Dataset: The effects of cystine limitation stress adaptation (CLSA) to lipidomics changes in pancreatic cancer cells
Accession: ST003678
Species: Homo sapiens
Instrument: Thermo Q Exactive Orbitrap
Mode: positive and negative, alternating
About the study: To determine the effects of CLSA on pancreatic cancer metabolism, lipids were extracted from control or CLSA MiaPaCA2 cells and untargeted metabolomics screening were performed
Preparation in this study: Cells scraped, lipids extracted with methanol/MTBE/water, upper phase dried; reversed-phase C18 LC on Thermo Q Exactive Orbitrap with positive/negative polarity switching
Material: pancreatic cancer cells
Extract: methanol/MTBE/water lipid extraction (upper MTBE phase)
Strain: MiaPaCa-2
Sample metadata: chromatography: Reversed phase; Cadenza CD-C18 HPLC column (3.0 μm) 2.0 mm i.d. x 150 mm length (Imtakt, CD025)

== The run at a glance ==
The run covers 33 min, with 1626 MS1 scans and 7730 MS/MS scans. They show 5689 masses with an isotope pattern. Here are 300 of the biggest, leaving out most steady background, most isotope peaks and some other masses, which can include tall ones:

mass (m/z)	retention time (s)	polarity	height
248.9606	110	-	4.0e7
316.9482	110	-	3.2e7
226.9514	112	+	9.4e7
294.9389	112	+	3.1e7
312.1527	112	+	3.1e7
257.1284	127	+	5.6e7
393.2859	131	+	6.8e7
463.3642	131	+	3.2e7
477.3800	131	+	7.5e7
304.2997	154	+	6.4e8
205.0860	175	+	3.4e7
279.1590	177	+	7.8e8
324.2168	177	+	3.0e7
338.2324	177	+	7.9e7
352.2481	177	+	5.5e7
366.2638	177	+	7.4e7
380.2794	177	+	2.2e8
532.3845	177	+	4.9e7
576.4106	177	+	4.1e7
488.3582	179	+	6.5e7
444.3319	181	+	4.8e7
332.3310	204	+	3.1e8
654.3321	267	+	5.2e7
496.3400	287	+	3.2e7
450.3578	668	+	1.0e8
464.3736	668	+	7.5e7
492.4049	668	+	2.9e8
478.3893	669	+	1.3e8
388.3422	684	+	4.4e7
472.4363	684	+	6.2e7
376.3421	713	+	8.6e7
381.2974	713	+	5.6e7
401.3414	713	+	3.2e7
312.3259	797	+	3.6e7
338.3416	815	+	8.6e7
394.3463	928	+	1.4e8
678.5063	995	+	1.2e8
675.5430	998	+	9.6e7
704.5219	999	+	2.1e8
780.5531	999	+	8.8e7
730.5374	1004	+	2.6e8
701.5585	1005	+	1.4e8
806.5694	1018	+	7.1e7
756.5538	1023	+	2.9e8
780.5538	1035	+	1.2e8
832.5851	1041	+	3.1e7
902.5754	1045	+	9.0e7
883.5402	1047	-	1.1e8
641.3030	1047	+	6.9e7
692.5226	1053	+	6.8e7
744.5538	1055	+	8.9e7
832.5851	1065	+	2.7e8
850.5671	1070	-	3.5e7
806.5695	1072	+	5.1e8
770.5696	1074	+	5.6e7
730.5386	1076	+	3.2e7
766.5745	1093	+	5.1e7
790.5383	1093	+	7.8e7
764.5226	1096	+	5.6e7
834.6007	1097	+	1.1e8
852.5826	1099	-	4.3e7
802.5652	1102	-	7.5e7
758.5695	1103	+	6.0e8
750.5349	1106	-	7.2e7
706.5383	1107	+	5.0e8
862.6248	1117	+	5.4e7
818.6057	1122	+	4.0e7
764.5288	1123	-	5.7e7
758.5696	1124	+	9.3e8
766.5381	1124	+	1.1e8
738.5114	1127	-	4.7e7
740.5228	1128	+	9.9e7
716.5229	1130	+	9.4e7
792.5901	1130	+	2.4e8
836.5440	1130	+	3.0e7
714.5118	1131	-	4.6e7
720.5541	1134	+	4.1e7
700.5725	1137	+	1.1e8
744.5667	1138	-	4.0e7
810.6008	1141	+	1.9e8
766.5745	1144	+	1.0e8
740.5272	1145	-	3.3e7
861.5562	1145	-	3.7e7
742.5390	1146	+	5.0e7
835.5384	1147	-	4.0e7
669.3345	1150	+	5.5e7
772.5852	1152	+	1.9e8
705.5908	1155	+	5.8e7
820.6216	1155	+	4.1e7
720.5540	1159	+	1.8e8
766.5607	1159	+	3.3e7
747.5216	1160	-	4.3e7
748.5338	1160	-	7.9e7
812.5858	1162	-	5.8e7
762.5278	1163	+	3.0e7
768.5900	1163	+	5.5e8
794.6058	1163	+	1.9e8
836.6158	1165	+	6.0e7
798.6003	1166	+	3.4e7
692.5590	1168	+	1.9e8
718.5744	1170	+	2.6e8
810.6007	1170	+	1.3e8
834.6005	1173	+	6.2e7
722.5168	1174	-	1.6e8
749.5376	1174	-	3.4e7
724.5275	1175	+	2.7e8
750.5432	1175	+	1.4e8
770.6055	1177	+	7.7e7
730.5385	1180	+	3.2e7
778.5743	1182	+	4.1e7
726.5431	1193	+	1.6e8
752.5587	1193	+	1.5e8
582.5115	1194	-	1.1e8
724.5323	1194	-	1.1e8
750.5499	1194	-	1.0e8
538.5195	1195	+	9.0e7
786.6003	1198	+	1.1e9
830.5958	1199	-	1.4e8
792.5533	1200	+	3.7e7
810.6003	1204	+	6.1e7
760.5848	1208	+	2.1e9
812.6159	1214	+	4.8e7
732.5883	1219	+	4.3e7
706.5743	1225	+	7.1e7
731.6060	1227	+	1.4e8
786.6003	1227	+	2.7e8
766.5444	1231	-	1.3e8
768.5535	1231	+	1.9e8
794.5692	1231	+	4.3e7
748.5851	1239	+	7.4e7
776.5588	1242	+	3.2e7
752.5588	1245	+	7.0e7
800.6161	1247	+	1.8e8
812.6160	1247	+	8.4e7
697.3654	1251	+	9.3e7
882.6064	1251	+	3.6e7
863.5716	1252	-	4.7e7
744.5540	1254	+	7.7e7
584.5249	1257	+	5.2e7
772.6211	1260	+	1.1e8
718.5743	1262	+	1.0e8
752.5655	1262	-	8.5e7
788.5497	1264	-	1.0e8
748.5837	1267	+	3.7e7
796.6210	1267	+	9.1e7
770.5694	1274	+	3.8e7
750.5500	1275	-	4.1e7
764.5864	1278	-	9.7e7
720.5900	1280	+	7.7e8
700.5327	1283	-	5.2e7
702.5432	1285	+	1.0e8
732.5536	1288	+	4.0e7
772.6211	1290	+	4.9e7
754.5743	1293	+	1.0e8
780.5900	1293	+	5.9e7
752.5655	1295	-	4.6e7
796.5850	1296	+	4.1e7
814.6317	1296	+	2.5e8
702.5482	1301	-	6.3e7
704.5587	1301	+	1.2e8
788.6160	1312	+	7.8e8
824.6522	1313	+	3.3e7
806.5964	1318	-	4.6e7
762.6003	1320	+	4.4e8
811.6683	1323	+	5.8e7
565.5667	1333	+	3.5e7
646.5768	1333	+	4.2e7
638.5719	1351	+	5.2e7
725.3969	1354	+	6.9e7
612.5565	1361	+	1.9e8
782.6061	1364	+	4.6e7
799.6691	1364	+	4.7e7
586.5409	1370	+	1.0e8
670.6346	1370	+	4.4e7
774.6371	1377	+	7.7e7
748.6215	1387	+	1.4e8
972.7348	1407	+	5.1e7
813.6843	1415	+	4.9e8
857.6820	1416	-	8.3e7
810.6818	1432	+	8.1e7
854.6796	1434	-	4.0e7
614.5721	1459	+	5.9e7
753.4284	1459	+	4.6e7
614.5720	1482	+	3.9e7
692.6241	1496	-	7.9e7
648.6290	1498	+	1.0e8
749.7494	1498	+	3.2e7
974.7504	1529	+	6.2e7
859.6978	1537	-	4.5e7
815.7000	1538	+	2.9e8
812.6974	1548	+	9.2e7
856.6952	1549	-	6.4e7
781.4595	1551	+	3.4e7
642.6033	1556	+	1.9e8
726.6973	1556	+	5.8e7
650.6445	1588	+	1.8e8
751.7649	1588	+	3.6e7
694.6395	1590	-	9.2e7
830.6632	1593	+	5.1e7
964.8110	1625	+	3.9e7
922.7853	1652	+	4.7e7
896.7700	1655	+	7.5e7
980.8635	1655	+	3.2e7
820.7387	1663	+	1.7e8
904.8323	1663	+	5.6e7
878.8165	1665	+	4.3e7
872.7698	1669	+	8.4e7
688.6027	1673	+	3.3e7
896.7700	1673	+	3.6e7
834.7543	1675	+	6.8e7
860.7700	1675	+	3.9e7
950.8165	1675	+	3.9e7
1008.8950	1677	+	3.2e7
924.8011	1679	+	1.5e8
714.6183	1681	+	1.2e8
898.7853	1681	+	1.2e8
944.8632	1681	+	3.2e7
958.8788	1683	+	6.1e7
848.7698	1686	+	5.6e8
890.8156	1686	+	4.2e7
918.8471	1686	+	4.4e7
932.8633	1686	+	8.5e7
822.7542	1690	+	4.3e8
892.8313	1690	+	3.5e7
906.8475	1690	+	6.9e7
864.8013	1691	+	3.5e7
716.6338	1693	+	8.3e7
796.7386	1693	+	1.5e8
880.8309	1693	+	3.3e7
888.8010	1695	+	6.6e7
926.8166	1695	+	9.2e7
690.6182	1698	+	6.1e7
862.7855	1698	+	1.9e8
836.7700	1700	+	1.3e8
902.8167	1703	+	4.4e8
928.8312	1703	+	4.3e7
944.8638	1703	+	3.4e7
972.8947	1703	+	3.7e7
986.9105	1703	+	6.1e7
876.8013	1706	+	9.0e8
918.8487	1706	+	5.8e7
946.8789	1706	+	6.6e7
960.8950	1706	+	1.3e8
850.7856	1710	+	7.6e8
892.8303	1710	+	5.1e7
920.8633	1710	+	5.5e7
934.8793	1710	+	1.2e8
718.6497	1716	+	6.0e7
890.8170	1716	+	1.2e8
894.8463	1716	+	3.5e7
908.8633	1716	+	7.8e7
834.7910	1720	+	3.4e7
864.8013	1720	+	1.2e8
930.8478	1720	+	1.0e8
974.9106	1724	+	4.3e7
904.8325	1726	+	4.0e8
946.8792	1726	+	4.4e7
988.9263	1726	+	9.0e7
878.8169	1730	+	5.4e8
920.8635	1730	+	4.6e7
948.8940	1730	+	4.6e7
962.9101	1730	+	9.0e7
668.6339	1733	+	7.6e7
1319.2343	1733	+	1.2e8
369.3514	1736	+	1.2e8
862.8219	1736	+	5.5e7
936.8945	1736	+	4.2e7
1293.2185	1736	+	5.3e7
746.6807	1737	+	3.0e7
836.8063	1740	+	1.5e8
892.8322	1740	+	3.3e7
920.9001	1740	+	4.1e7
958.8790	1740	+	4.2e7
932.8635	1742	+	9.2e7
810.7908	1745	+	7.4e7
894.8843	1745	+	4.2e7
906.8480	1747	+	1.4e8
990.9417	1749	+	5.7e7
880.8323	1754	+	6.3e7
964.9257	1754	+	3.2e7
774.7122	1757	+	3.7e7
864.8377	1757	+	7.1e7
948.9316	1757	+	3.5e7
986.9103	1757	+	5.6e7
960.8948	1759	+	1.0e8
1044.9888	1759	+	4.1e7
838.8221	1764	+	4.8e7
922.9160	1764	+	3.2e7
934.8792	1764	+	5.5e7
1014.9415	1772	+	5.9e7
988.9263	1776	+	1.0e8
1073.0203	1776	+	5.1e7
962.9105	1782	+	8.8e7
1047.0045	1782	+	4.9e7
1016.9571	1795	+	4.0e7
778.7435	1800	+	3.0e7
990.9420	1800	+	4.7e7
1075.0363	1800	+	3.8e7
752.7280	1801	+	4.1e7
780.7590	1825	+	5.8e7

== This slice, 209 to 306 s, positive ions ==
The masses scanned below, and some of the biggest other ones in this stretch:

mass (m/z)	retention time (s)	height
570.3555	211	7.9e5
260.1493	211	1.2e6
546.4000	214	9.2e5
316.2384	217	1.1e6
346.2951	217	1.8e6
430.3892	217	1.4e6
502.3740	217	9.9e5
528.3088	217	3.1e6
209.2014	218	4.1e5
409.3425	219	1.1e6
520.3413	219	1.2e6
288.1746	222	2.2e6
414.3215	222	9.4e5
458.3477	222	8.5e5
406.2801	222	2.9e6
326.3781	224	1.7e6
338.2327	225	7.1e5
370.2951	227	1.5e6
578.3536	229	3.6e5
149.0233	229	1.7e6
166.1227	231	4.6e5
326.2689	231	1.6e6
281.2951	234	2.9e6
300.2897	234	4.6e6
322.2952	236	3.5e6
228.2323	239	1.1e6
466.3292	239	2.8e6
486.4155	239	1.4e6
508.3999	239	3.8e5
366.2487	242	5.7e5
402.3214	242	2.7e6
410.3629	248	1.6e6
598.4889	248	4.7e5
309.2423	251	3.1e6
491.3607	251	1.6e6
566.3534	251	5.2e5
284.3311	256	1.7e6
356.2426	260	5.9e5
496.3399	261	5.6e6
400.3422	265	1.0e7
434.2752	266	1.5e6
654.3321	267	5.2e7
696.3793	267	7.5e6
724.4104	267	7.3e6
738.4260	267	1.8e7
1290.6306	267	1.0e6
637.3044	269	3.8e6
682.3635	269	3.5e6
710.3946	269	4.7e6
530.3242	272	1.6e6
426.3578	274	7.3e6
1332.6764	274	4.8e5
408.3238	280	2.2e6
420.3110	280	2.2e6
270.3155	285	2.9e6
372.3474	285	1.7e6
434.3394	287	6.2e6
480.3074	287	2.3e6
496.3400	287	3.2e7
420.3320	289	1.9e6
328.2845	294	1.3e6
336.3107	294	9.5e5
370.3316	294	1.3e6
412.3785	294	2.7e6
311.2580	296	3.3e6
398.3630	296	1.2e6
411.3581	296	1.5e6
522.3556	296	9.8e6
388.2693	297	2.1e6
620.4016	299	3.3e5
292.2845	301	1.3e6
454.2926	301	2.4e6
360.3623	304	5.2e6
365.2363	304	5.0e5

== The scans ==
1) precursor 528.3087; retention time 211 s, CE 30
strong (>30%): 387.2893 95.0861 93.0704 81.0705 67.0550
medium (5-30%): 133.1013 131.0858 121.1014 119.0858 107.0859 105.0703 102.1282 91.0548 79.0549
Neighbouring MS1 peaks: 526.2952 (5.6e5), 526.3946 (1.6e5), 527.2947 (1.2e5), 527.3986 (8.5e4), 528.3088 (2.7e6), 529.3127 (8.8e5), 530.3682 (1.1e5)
[M+H]+ of LPE 22:5, C27H46NO7P (rule-based lipid annotation).
Peak assignments: 387.2893 C25H39O3+; 133.1013 C10H13+; 131.0858 C10H11+; 121.1014 C9H13+; 119.0858 C9H11+; 107.0859 C8H11+; 105.0703 C8H9+; 102.1282 C6H16N+; 95.0861 C7H11+; 93.0704 C7H9+; 91.0548 C7H7+; 81.0705 C6H9+; 79.0549 C6H7+; 67.0550 C5H7+

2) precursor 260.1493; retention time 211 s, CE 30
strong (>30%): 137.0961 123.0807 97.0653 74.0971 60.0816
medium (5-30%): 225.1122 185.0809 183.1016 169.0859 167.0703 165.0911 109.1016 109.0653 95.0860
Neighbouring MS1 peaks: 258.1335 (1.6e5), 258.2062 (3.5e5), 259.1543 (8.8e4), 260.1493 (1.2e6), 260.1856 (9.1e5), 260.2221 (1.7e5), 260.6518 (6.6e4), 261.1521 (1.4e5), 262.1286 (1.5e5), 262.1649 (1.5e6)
Ion formula C12H22NO5+; adduct and structure open.
Peak assignments: 225.1122 C12H17O4+; 185.0809 C9H13O4+; 183.1016 C10H15O3+; 169.0859 C9H13O3+; 167.0703 C9H11O3+; 165.0911 C10H13O2+; 137.0961 C9H13O+; 123.0807 C8H11O+; 109.1016 C8H13+; 109.0653 C7H9O+; 97.0653 C6H9O+; 95.0860 C7H11+

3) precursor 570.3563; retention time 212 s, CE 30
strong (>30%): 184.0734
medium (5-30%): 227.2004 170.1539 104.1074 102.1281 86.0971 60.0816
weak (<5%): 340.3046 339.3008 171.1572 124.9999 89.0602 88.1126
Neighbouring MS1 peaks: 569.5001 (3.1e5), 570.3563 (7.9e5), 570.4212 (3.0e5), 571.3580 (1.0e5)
Lipid: LPC 22:5 (C30H52NO7P, [M+H]+).
Peak assignments: 227.2004 C14H27O2+; 184.0734 C5H15NO4P+; 170.1539 C10H20NO+; 104.1074 C5H14NO+; 102.1281 C6H16N+; 86.0971 C5H12N+; 60.0816 C3H10N+

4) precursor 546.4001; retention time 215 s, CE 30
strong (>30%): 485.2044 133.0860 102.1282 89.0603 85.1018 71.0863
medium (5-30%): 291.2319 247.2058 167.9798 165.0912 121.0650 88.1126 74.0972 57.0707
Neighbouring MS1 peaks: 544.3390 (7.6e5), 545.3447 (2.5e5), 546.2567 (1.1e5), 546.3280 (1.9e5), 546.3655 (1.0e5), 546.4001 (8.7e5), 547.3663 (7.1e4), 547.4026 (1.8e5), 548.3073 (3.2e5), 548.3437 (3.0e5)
Ion formula C29H56NO8+; adduct and structure open.
Peak assignments: 291.2319 C19H31O2+; 247.2058 C17H27O+; 165.0912 C10H13O2+; 121.0650 C8H9O+; 85.1018 C6H13+; 71.0863 C5H11+; 57.0707 C4H9+

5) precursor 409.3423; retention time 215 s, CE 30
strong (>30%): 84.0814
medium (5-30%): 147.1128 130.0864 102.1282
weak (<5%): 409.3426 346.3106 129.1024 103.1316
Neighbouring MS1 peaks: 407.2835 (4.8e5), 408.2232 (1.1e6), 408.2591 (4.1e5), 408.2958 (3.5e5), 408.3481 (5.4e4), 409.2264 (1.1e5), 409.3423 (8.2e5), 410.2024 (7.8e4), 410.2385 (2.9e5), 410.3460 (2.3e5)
C24H45N2O3+; most likely C24H44N2O3 as [M+H]+. No structure assigned.
Peak assignments: 409.3426 C24H45N2O3+ precursor; 147.1128 C6H15N2O2+; 130.0864 C6H12NO2+; 102.1282 C6H16N+; 84.0814 C5H10N+

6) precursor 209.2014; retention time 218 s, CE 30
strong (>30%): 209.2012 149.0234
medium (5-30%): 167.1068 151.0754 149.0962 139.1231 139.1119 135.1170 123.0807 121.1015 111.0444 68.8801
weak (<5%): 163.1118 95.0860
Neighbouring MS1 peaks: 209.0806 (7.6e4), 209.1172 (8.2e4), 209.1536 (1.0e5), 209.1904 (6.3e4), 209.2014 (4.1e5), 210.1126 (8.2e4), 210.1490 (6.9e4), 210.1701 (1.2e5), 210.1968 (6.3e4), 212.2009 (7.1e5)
Ion formula probably C13H25N2+. This spectrum alone may not be enough to confirm it.

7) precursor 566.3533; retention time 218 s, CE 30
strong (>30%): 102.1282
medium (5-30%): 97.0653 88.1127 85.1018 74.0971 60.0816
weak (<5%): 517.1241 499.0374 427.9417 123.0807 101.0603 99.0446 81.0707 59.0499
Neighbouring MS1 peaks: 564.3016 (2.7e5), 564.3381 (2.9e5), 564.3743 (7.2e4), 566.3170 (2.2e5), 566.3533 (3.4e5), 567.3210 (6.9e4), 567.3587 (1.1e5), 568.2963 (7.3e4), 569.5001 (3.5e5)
Tentative formulas, best first: C27H52NO11+, score 0.86. Under C27H52NO11+: assigned ions: 123.0807 C8H11O+, 101.0603 C5H9O2+, 99.0446 C5H7O2+, 97.0653 C6H9O+, 85.1018 C6H13+.

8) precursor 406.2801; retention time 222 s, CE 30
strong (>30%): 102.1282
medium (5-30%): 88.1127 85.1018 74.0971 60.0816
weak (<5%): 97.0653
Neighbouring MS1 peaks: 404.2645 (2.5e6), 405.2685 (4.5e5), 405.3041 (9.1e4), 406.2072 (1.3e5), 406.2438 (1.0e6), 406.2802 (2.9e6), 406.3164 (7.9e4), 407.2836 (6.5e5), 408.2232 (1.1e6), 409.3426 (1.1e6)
Ion formula probably C20H40NO7+. Another ion of the same compound would help confirm this.
Peak assignments: 102.1282 C6H16N+; 88.1127 C5H14N+; 85.1018 C6H13+; 74.0971 C4H12N+; 60.0816 C3H10N+

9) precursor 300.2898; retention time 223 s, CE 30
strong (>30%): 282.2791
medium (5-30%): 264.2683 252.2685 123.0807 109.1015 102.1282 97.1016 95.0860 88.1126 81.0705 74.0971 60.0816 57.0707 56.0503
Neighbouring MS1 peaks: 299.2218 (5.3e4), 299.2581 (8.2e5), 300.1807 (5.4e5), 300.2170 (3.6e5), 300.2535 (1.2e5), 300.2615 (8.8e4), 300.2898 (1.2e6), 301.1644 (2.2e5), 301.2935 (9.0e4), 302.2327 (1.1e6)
Ion formula C18H38NO2+; adduct and structure open.
Peak assignments: 282.2791 C18H36NO+; 264.2683 C18H34N+; 252.2685 C17H34N+; 123.0807 C8H11O+; 109.1015 C8H13+; 97.1016 C7H13+; 95.0860 C7H11+; 81.0705 C6H9+; 57.0707 C4H9+

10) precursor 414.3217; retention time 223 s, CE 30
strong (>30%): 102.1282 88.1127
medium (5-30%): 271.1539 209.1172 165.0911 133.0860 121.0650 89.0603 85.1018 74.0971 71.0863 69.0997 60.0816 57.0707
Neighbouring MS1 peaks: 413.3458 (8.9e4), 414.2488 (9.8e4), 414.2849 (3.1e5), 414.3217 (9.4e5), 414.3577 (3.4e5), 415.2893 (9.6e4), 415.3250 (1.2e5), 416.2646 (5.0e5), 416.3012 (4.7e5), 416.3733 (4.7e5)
Ion formula C23H44NO5+; adduct and structure open.
Peak assignments: 271.1539 C14H23O5+; 209.1172 C12H17O3+; 165.0911 C10H13O2+; 121.0650 C8H9O+; 85.1018 C6H13+; 71.0863 C5H11+; 57.0707 C4H9+

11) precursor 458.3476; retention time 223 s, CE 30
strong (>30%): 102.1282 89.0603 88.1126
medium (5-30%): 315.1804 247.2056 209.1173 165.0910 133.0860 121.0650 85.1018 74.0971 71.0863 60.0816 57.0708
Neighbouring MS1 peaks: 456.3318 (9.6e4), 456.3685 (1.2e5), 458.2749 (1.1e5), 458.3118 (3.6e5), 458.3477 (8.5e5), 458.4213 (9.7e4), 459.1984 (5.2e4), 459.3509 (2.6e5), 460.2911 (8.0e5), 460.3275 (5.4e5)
Ion formula C25H48NO6+; adduct and structure open. Likely class: Benzene and substituted derivatives.
Peak assignments: 315.1804 C16H27O6+; 247.2056 C17H27O+; 209.1173 C12H17O3+; 165.0910 C10H13O2+; 121.0650 C8H9O+; 85.1018 C6H13+; 71.0863 C5H11+; 57.0708 C4H9+

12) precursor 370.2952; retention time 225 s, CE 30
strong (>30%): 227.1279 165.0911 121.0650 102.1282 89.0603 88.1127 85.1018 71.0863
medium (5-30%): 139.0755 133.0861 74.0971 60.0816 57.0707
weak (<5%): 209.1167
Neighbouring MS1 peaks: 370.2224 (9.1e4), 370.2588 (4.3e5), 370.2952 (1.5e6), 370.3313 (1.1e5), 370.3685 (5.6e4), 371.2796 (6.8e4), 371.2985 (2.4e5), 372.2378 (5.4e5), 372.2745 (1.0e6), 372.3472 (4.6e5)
Ion formula C21H40NO4+; adduct and structure open.
Peak assignments: 227.1279 C12H19O4+; 165.0911 C10H13O2+; 139.0755 C8H11O2+; 121.0650 C8H9O+; 85.1018 C6H13+; 71.0863 C5H11+; 57.0707 C4H9+

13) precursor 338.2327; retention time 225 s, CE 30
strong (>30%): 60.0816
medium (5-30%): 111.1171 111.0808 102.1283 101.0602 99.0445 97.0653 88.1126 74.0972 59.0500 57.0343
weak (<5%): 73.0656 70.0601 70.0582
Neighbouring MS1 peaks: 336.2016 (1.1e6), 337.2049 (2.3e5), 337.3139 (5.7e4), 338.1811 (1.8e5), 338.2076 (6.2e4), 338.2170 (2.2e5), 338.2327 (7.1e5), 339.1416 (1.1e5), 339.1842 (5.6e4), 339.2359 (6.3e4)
Ion formula probably C19H32NO4+.
Peak assignments: 111.1171 C8H15+; 111.0808 C7H11O+; 102.1283 C6H16N+; 101.0602 C5H9O2+; 99.0445 C5H7O2+; 97.0653 C6H9O+; 88.1126 C5H14N+; 74.0972 C4H12N+; 73.0656 C4H9O+; 60.0816 C3H10N+; 59.0500 C3H7O+; 57.0343 C3H5O+

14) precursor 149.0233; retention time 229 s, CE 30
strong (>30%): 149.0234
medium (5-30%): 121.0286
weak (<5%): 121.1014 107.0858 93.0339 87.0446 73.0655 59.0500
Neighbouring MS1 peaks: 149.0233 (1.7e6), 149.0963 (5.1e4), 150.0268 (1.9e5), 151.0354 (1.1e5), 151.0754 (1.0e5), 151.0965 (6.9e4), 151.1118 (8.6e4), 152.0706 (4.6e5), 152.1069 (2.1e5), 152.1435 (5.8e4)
Ion formula C8H5O3+; adduct and structure open.
Peak assignments: 149.0234 C8H5O3+ precursor; 121.0286 C7H5O2+; 93.0339 C6H5O+

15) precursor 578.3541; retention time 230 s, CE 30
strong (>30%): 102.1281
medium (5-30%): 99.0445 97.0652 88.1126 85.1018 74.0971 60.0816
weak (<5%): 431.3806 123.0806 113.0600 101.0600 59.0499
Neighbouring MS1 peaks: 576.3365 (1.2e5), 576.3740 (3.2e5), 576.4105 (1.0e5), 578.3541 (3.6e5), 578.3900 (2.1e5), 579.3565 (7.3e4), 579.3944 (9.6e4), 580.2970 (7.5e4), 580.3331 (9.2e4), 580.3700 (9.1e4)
Tentative formulas, best first: C28H52NO11+, score 0.72. Under C28H52NO11+: assigned product ions: 99.0445 C5H7O2+, 97.0652 C6H9O+, 85.1018 C6H13+.

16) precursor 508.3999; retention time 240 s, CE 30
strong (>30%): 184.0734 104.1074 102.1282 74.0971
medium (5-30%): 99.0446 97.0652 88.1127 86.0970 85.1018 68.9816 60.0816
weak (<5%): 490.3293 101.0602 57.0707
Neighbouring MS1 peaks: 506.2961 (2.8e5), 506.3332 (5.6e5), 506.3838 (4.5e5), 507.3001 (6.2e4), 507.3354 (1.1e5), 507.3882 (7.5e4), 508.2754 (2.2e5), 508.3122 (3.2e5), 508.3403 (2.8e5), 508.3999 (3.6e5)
Small ions: 104.1074 C5H14NO+, 102.1282 C6H16N+, 99.0446 C5H7O2+, 97.0652 C6H9O+, 88.1127 C5H14N+, 86.0970 C5H12N+, 85.1018 C6H13+, 74.0971 C4H12N+. Often a marker: 104.1074 (choline); isomers are possible. The spectrum may be mixed.

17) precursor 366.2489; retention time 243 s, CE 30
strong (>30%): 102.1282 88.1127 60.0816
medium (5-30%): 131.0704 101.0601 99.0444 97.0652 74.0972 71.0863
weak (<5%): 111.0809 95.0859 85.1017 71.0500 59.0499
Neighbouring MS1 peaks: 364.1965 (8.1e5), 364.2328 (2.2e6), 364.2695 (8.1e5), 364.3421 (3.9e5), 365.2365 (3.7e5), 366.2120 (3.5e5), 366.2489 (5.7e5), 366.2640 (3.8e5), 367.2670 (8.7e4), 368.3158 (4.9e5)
Ion formula probably C17H36NO7+. The spectrum may be mixed.
Peak assignments: 131.0704 C6H11O3+; 101.0601 C5H9O2+; 99.0444 C5H7O2+; 97.0652 C6H9O+; 95.0859 C7H11+; 85.1017 C6H13+; 71.0863 C5H11+; 71.0500 C4H7O+; 59.0499 C3H7O+

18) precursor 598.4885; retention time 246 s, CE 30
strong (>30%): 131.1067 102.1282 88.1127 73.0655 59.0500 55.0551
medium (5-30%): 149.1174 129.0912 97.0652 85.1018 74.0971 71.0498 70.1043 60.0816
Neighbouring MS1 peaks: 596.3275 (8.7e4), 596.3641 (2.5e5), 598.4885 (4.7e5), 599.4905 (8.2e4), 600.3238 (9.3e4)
Small ions: 149.1174 C7H17O3+, 131.1067 C7H15O2+, 129.0912 C7H13O2+, 102.1282 C6H16N+, 97.0652 C6H9O+, 88.1127 C5H14N+, 85.1018 C6H13+, 74.0971 C4H12N+, 73.0655 C4H9O+, 71.0498 C4H7O+, 60.0816 C3H10N+.

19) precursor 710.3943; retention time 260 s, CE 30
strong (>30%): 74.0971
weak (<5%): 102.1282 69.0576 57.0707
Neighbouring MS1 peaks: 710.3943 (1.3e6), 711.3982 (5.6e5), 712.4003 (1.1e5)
Small ions: 74.0971 C4H12N+. Tentative formulas, best first: C33H60NO15+, score 0.21.

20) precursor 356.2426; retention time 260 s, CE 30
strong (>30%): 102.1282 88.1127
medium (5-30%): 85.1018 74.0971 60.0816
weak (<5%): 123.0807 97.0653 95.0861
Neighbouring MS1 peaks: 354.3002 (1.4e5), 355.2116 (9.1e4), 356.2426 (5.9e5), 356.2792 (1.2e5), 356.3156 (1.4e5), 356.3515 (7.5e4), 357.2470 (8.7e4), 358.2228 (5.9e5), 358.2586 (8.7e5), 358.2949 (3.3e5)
Ion formula probably C19H34NO5+.
Chance of each structure for C19H30O5 [M+NH4]+: Dodecyl gallate, CCCCCCCCCCCCOC(=O)c1cc(O)c(O)c(O)c1 0.18; none of these 0.82
Peak assignments: 102.1282 C6H16N+; 88.1127 C5H14N+; 85.1018 C6H13+; 74.0971 C4H12N+; 60.0816 C3H10N+

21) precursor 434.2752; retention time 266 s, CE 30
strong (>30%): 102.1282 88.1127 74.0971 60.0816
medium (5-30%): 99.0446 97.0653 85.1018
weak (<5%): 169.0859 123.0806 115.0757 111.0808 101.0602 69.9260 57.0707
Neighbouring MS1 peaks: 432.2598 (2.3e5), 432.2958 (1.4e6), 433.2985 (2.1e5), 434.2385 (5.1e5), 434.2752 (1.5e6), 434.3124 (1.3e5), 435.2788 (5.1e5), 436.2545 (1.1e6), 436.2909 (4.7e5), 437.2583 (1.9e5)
Small ions: 102.1282 C6H16N+, 99.0446 C5H7O2+, 97.0653 C6H9O+, 88.1127 C5H14N+, 85.1018 C6H13+, 74.0971 C4H12N+.

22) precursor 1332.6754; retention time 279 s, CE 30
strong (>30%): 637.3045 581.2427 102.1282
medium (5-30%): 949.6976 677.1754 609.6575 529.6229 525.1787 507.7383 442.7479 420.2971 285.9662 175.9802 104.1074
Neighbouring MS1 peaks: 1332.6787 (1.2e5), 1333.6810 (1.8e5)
Small ions: 104.1074 C5H14NO+, 102.1282 C6H16N+.

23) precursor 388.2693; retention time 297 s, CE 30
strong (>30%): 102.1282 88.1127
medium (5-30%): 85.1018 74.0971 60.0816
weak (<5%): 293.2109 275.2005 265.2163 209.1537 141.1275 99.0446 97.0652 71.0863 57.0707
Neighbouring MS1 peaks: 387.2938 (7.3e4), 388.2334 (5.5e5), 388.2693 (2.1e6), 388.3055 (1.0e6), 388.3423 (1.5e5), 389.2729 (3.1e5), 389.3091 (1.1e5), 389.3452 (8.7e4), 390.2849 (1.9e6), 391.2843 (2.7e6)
Ion formula probably C20H38NO6+.
Peak assignments: 293.2109 C18H29O3+; 85.1018 C6H13+

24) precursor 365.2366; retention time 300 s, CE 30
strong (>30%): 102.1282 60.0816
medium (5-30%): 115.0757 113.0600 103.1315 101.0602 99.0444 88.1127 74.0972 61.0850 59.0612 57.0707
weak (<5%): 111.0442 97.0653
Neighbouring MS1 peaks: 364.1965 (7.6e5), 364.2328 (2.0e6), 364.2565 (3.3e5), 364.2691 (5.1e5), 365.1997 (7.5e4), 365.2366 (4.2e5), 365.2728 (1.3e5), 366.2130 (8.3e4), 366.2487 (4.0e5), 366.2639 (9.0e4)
Ion formula probably C17H34NO7+. What was isolated is the M+1 isotope of that ion.

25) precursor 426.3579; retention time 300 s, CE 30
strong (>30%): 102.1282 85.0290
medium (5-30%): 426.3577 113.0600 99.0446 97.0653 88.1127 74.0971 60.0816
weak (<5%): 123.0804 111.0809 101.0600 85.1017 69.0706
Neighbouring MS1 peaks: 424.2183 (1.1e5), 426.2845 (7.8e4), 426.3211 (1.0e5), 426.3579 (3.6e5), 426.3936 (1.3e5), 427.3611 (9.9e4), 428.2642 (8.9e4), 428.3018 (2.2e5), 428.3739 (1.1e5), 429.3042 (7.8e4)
Likely the lipid CAR 18:1 (C25H48NO4, [M]+).
Peak assignments: 426.3577 C25H48NO4+ precursor; 113.0600 C6H9O2+; 102.1282 C6H16N+; 101.0600 C5H9O2+; 99.0446 C5H7O2+; 97.0653 C6H9O+; 88.1127 C5H14N+; 85.0290 C4H5O2+; 74.0971 C4H12N+; 60.0816 C3H10N+

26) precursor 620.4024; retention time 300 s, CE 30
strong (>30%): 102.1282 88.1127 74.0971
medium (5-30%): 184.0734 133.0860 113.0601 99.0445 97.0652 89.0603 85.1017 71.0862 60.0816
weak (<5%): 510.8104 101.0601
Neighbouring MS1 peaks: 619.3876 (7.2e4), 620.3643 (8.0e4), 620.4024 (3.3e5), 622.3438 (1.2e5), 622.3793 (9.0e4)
Small ions: 133.0860 C6H13O3+, 113.0601 C6H9O2+, 102.1282 C6H16N+, 99.0445 C5H7O2+, 97.0652 C6H9O+, 89.0603 C4H9O2+, 88.1127 C5H14N+, 85.1017 C6H13+, 74.0971 C4H12N+, 71.0862 C5H11+. Often a marker: 133.0860 (polyethylene glycol unit), 89.0603 (polyethylene glycol unit); isomers are possible. Tentative formulas, best first: C31H58NO11+, score 0.10.

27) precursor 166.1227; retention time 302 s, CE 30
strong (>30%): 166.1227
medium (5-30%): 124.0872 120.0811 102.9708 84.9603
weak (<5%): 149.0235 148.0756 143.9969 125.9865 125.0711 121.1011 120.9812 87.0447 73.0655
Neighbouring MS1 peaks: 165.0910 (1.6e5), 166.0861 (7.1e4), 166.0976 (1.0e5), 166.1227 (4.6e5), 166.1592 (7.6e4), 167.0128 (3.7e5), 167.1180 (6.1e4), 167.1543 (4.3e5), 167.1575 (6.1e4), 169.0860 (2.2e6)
Ion formula probably C10H16NO+. This spectrum alone may not be enough to confirm it.

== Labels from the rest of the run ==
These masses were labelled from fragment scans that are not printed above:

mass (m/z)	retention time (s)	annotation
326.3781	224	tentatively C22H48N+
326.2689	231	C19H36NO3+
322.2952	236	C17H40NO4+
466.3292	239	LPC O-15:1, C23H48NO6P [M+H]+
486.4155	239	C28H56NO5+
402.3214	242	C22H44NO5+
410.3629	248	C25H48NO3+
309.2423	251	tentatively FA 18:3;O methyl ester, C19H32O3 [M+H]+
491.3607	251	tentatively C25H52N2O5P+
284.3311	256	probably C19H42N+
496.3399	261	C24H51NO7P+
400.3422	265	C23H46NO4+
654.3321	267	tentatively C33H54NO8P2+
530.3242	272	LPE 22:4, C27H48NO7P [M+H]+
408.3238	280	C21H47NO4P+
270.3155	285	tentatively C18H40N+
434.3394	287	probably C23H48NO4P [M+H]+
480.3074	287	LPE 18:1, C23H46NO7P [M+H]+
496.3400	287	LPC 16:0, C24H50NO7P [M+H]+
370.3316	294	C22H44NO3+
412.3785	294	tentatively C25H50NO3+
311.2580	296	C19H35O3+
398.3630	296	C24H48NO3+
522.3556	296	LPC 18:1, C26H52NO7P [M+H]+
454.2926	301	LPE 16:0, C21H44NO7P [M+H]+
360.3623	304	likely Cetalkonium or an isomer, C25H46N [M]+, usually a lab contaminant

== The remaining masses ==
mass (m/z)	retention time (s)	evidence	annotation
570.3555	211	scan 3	LPC 22:5, C30H52NO7P [M+H]+
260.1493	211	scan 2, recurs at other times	C12H22NO5+ (perhaps background, or a peak's tail)
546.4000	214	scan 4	C29H56NO8+
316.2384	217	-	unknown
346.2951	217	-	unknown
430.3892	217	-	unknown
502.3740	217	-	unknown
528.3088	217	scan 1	LPE 22:5, C27H46NO7P [M+H]+
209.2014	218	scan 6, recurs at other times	tentatively C13H25N2+ (perhaps background, or a peak's tail)
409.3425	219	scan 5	probably C24H44N2O3 [M+H]+
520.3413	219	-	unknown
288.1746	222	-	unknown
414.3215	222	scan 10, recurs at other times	C23H44NO5+ (perhaps background, or a peak's tail)
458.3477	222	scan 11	C25H48NO6+
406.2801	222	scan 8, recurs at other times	tentatively C20H40NO7+ (perhaps background, or a peak's tail)
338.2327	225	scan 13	tentatively C19H32NO4+
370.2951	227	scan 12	C21H40NO4+
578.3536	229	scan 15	unknown
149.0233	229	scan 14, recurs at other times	C8H5O3+ (perhaps background, or a peak's tail)
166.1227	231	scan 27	tentatively C10H16NO+
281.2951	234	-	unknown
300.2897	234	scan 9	C18H38NO2+
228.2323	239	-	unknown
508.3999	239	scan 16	unknown
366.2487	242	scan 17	tentatively C17H36NO7+ (the spectrum may be mixed)
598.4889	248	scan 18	unknown
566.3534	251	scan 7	unknown
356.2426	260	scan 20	tentatively C19H34NO5+
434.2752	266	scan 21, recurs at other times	unknown (perhaps background, or a peak's tail)
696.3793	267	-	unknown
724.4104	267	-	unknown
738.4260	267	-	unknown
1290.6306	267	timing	probably [2M+NH4]+ of the molecule that gives 654.3321 (tentatively C33H50O8P2)
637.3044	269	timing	probably [M+H]+ of the molecule that gives 654.3321 (tentatively C33H50O8P2)
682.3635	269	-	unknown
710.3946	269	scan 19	unknown
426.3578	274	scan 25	likely CAR 18:1, C25H48NO4 [M]+
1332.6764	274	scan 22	unknown
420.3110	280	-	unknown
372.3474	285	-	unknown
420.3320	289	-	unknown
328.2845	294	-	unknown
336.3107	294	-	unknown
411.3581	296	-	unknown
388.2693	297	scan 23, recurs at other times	tentatively C20H38NO6+ (perhaps background, or a peak's tail)
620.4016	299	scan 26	unknown
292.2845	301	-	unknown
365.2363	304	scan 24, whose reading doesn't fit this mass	unknown

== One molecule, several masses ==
- At 267 s, 3 masses probably come from one molecule, C33H50O8P2: 654.3321 [M+NH4]+, 637.3044 [M+H]+ and 1290.6306 [2M+NH4]+.